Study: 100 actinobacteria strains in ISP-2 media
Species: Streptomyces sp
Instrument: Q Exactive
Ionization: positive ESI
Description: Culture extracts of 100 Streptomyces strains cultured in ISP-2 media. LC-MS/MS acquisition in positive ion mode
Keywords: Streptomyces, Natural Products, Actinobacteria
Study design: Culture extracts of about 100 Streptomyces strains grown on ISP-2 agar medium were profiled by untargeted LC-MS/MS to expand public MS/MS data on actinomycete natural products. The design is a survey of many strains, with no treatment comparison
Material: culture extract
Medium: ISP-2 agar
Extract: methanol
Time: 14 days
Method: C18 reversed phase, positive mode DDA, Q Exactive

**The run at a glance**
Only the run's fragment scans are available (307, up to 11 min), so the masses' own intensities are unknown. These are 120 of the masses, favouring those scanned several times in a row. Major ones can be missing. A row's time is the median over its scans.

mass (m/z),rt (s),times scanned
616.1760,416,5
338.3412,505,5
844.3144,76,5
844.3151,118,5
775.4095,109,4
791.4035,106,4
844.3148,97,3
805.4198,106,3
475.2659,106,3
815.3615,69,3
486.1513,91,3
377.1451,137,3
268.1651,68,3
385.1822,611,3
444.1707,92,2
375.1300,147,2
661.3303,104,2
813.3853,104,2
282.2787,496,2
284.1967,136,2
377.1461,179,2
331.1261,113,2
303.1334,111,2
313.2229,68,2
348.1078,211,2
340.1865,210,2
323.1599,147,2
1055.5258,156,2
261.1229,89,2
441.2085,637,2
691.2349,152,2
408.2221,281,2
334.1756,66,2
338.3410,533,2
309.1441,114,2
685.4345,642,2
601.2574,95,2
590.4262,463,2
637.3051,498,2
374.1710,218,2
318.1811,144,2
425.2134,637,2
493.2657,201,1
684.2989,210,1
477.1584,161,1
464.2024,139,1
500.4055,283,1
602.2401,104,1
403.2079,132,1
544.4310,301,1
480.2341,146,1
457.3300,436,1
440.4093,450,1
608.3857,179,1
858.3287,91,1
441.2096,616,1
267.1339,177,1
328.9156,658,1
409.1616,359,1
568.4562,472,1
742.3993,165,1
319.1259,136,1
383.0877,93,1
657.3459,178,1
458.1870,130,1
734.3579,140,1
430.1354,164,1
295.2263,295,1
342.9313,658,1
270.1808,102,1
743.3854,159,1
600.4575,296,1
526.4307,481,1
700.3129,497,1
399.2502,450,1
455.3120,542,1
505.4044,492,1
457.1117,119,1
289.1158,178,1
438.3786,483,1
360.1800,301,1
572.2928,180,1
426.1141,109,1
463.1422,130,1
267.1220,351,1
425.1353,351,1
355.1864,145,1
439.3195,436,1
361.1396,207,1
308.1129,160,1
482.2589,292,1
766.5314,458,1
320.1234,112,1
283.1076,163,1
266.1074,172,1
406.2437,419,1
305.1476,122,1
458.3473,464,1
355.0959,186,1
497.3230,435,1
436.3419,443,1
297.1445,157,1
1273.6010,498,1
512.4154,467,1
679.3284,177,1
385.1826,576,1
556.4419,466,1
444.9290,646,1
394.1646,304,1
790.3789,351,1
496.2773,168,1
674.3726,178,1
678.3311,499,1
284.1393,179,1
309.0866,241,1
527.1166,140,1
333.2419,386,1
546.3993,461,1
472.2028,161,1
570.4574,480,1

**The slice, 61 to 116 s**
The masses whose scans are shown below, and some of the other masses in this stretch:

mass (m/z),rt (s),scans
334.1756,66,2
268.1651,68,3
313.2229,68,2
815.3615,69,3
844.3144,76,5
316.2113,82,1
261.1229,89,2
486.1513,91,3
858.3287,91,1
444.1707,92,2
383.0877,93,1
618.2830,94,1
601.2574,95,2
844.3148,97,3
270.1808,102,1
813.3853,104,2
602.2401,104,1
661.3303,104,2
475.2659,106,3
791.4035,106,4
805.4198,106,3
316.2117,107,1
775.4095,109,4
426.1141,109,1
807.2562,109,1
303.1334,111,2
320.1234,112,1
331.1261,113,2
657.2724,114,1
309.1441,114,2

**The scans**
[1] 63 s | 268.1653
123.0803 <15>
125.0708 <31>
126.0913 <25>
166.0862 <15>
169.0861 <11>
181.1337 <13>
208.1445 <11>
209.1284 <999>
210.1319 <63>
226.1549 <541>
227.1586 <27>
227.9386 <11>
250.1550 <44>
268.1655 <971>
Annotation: The ion is C13H22N3O3+. Confidence 1.00. Class: Carboxylic acids and derivatives.
Peak formulas, by exact mass: m/z 268.1655 C13H22N3O3+ precursor; m/z 250.1550 C13H20N3O2+; m/z 226.1549 C11H20N3O2+; m/z 209.1284 C11H17N2O2+

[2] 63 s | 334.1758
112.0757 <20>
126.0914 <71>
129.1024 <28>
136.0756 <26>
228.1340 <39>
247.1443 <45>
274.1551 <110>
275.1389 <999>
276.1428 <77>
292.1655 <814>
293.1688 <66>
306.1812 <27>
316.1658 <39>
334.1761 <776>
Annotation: Ion C17H24N3O4+, likely [M+H]+ of C17H23N3O4; structure open. Confidence 0.94. Class: Carboxylic acids and derivatives.
Peak formulas, by exact mass: m/z 334.1761 C17H24N3O4+ precursor; m/z 292.1655 C15H22N3O3+; m/z 275.1389 C15H19N2O3+; m/z 274.1551 C15H20N3O2+; m/z 247.1443 C14H19N2O2+; m/z 126.0914 C7H12NO+

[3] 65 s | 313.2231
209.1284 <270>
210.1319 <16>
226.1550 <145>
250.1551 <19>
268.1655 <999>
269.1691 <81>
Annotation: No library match. Ranked ion formulas (unconfirmed): C15H29N4O3+, score 0.57. The first would be C15H28N4O3 as [M+H]+. Assuming C15H29N4O3+: peaks explained: 268.1655 C13H22N3O3+, 226.1550 C11H20N3O2+, 209.1284 C11H17N2O2+. Losses from the precursor: C2H7N to 268.1655.

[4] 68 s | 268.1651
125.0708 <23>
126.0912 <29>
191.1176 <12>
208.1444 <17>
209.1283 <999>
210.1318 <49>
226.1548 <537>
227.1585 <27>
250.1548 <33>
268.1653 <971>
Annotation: The ion is C13H22N3O3+. Confidence 1.00. Class: Carboxylic acids and derivatives.
Peak formulas, by exact mass: m/z 268.1653 C13H22N3O3+ precursor; m/z 226.1548 C11H20N3O2+; m/z 209.1283 C11H17N2O2+

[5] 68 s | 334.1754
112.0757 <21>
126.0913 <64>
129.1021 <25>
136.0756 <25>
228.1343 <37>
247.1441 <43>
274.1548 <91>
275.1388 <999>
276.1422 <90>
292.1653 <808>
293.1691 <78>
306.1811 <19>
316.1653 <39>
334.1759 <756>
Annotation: Ion C17H24N3O4+, likely [M+H]+ of C17H23N3O4; structure open. Confidence 0.95. Class: Carboxylic acids and derivatives.
Peak formulas, by exact mass: m/z 334.1759 C17H24N3O4+ precursor; m/z 292.1653 C15H22N3O3+; m/z 275.1388 C15H19N2O3+; m/z 274.1548 C15H20N3O2+; m/z 247.1441 C14H19N2O2+; m/z 126.0913 C7H12NO+

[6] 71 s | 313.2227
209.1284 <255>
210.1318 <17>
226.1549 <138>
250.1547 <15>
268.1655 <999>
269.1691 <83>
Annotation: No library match. Ranked ion formulas (unconfirmed): C15H29N4O3+, score 0.47. Losses from the precursor: C2H7N to 268.1655.

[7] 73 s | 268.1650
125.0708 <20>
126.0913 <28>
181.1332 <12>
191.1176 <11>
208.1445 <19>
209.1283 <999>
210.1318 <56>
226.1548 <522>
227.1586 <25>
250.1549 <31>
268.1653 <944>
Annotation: The ion is C13H22N3O3+. Confidence 1.00. Class: Carboxylic acids and derivatives.
Peak formulas, by exact mass: m/z 268.1653 C13H22N3O3+ precursor; m/z 226.1548 C11H20N3O2+; m/z 209.1283 C11H17N2O2+

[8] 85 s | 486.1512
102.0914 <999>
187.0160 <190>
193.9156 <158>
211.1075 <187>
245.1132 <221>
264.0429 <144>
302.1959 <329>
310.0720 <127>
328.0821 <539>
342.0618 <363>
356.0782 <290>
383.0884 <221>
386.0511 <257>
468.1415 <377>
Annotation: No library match. No confident formula. Losses from the precursor: H2O to 468.1415. Fragments with one fitting formula: 102.0914 C5H12NO+.

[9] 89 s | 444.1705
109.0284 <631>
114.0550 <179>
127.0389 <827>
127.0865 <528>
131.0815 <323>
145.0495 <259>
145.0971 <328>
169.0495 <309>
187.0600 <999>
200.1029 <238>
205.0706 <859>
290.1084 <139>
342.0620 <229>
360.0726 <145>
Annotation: Tentatively CC(=O)OCC1OC(OC2OC(COC(C)=O)C(O)C(O)C2O)C(O)C(O)C1O or a related isomer (C16H26O13, [M+NH4]+). Confidence 0.50. Class: Organooxygen compounds.
Peak formulas, by exact mass: m/z 290.1084 C8H20NO10+; m/z 205.0706 C8H13O6+; m/z 187.0600 C8H11O5+; m/z 169.0495 C8H9O4+; m/z 145.0495 C6H9O4+; m/z 127.0389 C6H7O3+; m/z 109.0284 C6H5O2+

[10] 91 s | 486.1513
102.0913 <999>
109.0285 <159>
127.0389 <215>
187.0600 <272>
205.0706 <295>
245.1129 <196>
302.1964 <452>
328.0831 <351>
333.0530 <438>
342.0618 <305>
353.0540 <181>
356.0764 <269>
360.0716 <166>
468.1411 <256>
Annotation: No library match. Ranked ion formulas (unconfirmed): C20H28N3O9S+, score 0.10. Losses from the precursor: H2O to 468.1411. Fragments with one fitting formula: 109.0285 C6H5O2+.

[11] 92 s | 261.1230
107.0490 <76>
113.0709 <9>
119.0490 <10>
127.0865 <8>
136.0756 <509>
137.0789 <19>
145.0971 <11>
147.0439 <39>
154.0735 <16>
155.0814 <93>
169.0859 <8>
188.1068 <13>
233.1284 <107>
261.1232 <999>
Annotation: Tentative: cyclo(tyrosyl-prolyl) (C14H16N2O3, [M+H]+), c1cc(CC2N=C(O)C3CCCN3C2=O)ccc1O, or a close isomer. Compound class: Organic acids and derivatives / Carboxylic acids and derivatives.
Peak formulas, by exact mass: m/z 261.1232 C14H17N2O3+ precursor; m/z 233.1284 C13H17N2O2+; m/z 188.1068 C12H14NO+; m/z 155.0814 C7H11N2O2+; m/z 147.0439 C9H7O2+; m/z 136.0756 C8H10NO+; m/z 119.0490 C8H7O+; m/z 113.0709 C5H9N2O+; m/z 107.0490 C7H7O+

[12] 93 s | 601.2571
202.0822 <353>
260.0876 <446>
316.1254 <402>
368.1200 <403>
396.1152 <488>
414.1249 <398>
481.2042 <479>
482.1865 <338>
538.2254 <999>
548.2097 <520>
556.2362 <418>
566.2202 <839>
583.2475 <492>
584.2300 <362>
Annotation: Ion C23H37N8O11+, likely [M+H]+ of C23H36N8O11; structure open. Confidence 0.93.
Peak formulas, by exact mass: m/z 584.2300 C23H34N7O11+; m/z 583.2475 C23H35N8O10+; m/z 566.2202 C23H32N7O10+; m/z 556.2362 C22H34N7O10+; m/z 548.2097 C23H30N7O9+; m/z 538.2254 C22H32N7O9+; m/z 481.2042 C20H29N6O8+; m/z 414.1249 C15H20N5O9+; m/z 396.1152 C15H18N5O8+; m/z 202.0822 C7H12N3O4+

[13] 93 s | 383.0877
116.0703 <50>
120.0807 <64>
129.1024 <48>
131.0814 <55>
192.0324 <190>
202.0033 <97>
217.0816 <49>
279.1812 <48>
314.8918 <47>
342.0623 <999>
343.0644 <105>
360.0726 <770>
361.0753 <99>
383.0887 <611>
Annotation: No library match. No confident formula. Fragments with one fitting formula: 131.0814 C5H11N2O2+, 120.0807 C8H10N+.

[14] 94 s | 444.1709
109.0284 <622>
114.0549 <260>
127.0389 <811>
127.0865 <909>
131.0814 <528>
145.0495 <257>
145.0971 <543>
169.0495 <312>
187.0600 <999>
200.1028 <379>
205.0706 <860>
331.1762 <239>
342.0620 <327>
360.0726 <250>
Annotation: The ion is C16H30NO13+. Confidence 1.00. Class: Organooxygen compounds.
Peak formulas, by exact mass: m/z 205.0706 C8H13O6+; m/z 187.0600 C8H11O5+; m/z 169.0495 C8H9O4+; m/z 145.0495 C6H9O4+; m/z 127.0389 C6H7O3+; m/z 109.0284 C6H5O2+

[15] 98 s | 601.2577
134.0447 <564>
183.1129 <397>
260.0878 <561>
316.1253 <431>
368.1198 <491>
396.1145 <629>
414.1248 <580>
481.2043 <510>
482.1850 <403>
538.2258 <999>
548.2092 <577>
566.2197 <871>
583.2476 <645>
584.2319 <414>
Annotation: Ion C23H37N8O11+, likely [M+H]+ of C23H36N8O11; structure open. Confidence 0.92.
Peak formulas, by exact mass: m/z 584.2319 C23H34N7O11+; m/z 583.2476 C23H35N8O10+; m/z 566.2197 C23H32N7O10+; m/z 548.2092 C23H30N7O9+; m/z 538.2258 C22H32N7O9+; m/z 482.1850 C15H28N7O11+; m/z 481.2043 C20H29N6O8+; m/z 414.1248 C15H20N5O9+; m/z 396.1145 C15H18N5O8+; m/z 183.1129 C9H15N2O2+; m/z 134.0447 C4H8NO4+

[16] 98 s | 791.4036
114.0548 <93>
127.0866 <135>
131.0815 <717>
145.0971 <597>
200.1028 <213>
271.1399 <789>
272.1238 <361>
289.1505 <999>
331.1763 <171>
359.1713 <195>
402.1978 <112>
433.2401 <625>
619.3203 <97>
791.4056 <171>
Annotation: Ion C35H55N10O11+, likely [M+H]+ of C35H54N10O11; structure open. Confidence 0.75.
Peak formulas, by exact mass: m/z 791.4056 C35H55N10O11+ precursor; m/z 272.1238 C11H18N3O5+; m/z 200.1028 C8H14N3O3+; m/z 145.0971 C6H13N2O2+; m/z 131.0815 C5H11N2O2+; m/z 127.0866 C6H11N2O+; m/z 114.0548 C5H8NO2+

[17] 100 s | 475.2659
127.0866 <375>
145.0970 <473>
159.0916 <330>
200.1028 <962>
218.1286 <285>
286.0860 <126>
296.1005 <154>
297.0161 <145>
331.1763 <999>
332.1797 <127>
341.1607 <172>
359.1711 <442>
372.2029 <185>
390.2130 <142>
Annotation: Ion formula probably C23H35N6O5+. Confidence 0.63.
Peak formulas, by exact mass: m/z 390.2130 C19H28N5O4+; m/z 372.2029 C19H26N5O3+; m/z 359.1711 C18H23N4O4+; m/z 341.1607 C18H21N4O3+; m/z 331.1763 C17H23N4O3+; m/z 296.1005 C11H14N5O5+; m/z 218.1286 C12H16N3O+; m/z 200.1028 C8H14N3O3+; m/z 159.0916 C10H11N2+; m/z 145.0970 C6H13N2O2+; m/z 127.0866 C6H11N2O+

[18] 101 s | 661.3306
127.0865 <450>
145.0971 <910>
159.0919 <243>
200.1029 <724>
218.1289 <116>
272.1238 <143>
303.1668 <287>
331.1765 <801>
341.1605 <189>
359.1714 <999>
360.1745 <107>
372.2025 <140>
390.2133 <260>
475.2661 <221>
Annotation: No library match. No confident formula. Fragments with one fitting formula: 159.0919 C10H11N2+, 145.0971 C6H13N2O2+.

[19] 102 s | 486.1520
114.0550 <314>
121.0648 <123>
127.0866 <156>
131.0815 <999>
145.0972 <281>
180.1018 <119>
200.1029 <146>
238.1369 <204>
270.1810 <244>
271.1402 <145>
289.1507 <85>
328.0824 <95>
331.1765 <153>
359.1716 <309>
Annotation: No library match. No confident formula. Fragments with one fitting formula: 145.0972 C6H13N2O2+, 131.0815 C5H11N2O2+, 114.0550 C5H8NO2+.

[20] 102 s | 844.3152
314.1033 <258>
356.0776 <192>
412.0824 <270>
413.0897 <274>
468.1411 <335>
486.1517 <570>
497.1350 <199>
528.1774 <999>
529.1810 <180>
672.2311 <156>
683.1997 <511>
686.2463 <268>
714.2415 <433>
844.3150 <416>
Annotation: Ion formula probably C34H50N7O18+. Another ion of the same compound would help confirm this. Confidence 0.59.
Peak formulas, by exact mass: m/z 844.3150 C34H50N7O18+ precursor; m/z 714.2415 C24H40N7O18+; m/z 686.2463 C23H40N7O17+; m/z 683.1997 C23H35N6O18+

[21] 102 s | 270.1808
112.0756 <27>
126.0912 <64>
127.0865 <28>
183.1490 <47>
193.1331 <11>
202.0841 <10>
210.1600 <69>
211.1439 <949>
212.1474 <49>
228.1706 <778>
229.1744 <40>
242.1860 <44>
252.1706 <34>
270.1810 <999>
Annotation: The ion is C13H24N3O3+. Confidence 0.99. Class: Carboxylic acids and derivatives.
Peak formulas, by exact mass: m/z 270.1810 C13H24N3O3+ precursor; m/z 242.1860 C12H24N3O2+; m/z 228.1706 C11H22N3O2+; m/z 211.1439 C11H19N2O2+; m/z 210.1600 C11H20N3O+; m/z 183.1490 C10H19N2O+; m/z 126.0912 C7H12NO+

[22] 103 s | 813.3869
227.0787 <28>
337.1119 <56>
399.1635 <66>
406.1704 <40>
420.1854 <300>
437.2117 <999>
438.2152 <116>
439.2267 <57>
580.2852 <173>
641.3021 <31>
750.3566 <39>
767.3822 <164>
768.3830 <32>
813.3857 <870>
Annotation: Comes out with scan 16, and the two masses fit one molecule, C35H54N10O11, as [M+H]+ there and [M+Na]+ here. So this ion is probably C35H54N10NaO11+.
Peak formulas, by exact mass: m/z 813.3857 C35H54N10NaO11+ precursor; m/z 767.3822 C34H52N10NaO9+

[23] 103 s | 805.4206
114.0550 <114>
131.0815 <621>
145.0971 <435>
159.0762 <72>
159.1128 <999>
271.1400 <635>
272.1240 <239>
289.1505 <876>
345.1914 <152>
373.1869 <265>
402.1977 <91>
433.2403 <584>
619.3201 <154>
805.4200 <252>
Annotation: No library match. No confident formula. Fragments with one fitting formula: 159.0762 C6H11N2O3+, 145.0971 C6H13N2O2+, 131.0815 C5H11N2O2+, 114.0550 C5H8NO2+.

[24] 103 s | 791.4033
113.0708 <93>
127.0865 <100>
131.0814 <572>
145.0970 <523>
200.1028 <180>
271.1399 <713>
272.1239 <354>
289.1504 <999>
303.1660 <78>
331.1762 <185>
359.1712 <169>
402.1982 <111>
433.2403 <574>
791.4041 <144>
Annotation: Ion C35H55N10O11+, likely [M+H]+ of C35H54N10O11; structure open. Confidence 0.75.
Peak formulas, by exact mass: m/z 791.4041 C35H55N10O11+ precursor; m/z 200.1028 C8H14N3O3+; m/z 145.0970 C6H13N2O2+; m/z 131.0814 C5H11N2O2+; m/z 127.0865 C6H11N2O+; m/z 113.0708 C5H9N2O+

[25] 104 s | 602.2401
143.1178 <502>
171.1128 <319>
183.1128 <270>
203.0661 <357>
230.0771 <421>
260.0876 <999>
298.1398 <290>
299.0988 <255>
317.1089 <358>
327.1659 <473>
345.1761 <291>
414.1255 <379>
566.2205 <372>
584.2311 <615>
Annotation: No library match. No confident formula. Losses from the precursor: H2O to 584.2311, 2 H2O to 566.2205.

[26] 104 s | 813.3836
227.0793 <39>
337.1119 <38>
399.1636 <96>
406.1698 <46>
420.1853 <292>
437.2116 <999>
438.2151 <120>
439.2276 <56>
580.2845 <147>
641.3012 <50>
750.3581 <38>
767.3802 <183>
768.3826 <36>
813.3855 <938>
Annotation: Elutes with scan 16, and together they fit one molecule, C35H54N10O11, as [M+H]+ there and [M+Na]+ here. So this ion is probably C35H54N10NaO11+.
Peak formulas, by exact mass: m/z 813.3855 C35H54N10NaO11+ precursor; m/z 767.3802 C34H52N10NaO9+

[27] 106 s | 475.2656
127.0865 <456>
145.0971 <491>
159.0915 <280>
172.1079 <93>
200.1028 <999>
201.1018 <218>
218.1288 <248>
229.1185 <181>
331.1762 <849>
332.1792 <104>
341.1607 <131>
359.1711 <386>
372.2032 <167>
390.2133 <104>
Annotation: Ion formula probably C23H35N6O5+. Confidence 0.63.
Peak formulas, by exact mass: m/z 390.2133 C19H28N5O4+; m/z 372.2032 C19H26N5O3+; m/z 359.1711 C18H23N4O4+; m/z 341.1607 C18H21N4O3+; m/z 331.1762 C17H23N4O3+; m/z 218.1288 C12H16N3O+; m/z 201.1018 C12H13N2O+; m/z 200.1028 C8H14N3O3+; m/z 172.1079 C7H14N3O2+; m/z 159.0915 C10H11N2+; m/z 145.0971 C6H13N2O2+; m/z 127.0865 C6H11N2O+

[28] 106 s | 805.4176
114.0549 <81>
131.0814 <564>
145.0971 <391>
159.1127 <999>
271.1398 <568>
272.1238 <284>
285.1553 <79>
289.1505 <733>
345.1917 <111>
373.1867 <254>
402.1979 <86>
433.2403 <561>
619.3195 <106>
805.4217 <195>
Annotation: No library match. No confident formula. Fragments with one fitting formula: 145.0971 C6H13N2O2+, 131.0814 C5H11N2O2+, 114.0549 C5H8NO2+.

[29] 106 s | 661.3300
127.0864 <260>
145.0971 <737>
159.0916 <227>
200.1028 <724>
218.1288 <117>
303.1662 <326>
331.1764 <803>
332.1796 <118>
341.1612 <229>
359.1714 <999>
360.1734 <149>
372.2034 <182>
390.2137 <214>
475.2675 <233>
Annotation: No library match. No confident formula. Fragments with one fitting formula: 159.0916 C10H11N2+, 145.0971 C6H13N2O2+.

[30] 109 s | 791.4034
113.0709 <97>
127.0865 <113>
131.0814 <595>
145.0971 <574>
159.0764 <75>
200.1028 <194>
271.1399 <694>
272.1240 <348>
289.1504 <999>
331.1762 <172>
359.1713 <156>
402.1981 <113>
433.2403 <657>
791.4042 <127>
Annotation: Ion C35H55N10O11+, likely [M+H]+ of C35H54N10O11; structure open. Confidence 0.75.
Peak formulas, by exact mass: m/z 791.4042 C35H55N10O11+ precursor; m/z 200.1028 C8H14N3O3+; m/z 159.0764 C6H11N2O3+; m/z 145.0971 C6H13N2O2+; m/z 131.0814 C5H11N2O2+; m/z 127.0865 C6H11N2O+; m/z 113.0709 C5H9N2O+

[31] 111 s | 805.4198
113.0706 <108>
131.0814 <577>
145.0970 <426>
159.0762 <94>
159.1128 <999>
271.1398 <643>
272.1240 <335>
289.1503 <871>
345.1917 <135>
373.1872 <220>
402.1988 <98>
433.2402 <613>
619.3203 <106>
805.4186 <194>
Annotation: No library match. No confident formula. Fragments with one fitting formula: 159.0762 C6H11N2O3+, 145.0970 C6H13N2O2+, 131.0814 C5H11N2O2+, 113.0706 C5H9N2O+.

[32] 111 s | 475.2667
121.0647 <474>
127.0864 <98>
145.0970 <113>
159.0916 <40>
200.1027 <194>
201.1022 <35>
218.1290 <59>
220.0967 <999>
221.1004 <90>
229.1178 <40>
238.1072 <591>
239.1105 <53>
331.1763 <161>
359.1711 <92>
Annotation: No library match. Ranked ion formulas (unconfirmed): C23H35N6O5+, score 0.09. Fragments with one fitting formula: 145.0970 C6H13N2O2+.

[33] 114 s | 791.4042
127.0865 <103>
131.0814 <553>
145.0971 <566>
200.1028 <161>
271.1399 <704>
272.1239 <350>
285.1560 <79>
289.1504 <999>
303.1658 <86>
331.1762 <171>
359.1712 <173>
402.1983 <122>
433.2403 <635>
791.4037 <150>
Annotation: Ion C35H55N10O11+, likely [M+H]+ of C35H54N10O11; structure open. Confidence 0.75.
Peak formulas, by exact mass: m/z 791.4037 C35H55N10O11+ precursor; m/z 303.1658 C12H23N4O5+; m/z 272.1239 C11H18N3O5+; m/z 200.1028 C8H14N3O3+; m/z 145.0971 C6H13N2O2+; m/z 131.0814 C5H11N2O2+; m/z 127.0865 C6H11N2O+

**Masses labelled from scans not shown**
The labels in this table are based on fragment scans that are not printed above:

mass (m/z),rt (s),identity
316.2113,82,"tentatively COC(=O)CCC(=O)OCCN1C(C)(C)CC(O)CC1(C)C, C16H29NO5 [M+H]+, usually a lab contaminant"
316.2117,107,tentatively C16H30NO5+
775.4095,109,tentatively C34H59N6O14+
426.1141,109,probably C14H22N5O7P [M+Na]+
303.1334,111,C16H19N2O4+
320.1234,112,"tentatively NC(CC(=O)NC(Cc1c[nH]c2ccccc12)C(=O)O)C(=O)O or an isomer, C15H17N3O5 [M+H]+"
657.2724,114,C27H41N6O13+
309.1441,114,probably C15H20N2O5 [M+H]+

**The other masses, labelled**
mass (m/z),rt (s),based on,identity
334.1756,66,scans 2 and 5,probably C17H23N3O4 [M+H]+
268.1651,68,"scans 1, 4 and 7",C13H22N3O3+
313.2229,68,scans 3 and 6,unknown
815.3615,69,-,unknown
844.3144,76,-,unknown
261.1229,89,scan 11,"tentatively cyclo(tyrosyl-prolyl) or an isomer, C14H16N2O3 [M+H]+"
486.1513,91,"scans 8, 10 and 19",unknown
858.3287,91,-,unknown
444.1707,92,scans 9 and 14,"tentatively CC(=O)OCC1OC(OC2OC(COC(C)=O)C(O)C(O)C2O)C(O)C(O)C1O or an isomer, C16H26O13 [M+NH4]+"
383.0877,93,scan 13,unknown
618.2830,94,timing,probably [M+NH4]+ of the molecule that gives 601.2574 (C23H36N8O11)
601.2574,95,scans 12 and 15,probably C23H36N8O11 [M+H]+
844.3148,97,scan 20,tentatively C34H50N7O18+
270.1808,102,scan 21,C13H24N3O3+
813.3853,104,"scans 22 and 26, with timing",probably [M+Na]+ of the molecule that gives 791.4035 (C35H54N10O11)
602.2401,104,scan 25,unknown
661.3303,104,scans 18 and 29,unknown
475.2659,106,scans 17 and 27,tentatively C23H35N6O5+
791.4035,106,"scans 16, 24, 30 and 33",probably C35H54N10O11 [M+H]+
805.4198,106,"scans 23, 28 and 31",unknown
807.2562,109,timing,probably [2M+H]+ of the molecule that gives 426.1141 (C14H22N5O7P)
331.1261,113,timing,probably [M+Na]+ of the molecule that gives 309.1441 (C15H20N2O5)

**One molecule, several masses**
- At 95 s, 2 masses probably come from one molecule, C23H36N8O11: 601.2574 [M+H]+ and 618.2830 [M+NH4]+.
- At 106 s, 2 masses probably come from one molecule, C35H54N10O11: 791.4035 [M+H]+ and 813.3853 [M+Na]+.
- At 109 s, 2 masses probably come from one molecule, C14H22N5O7P: 426.1141 [M+Na]+ and 807.2562 [2M+H]+.
- At 114 s, 2 masses probably come from one molecule, C15H20N2O5: 309.1441 [M+H]+ and 331.1261 [M+Na]+.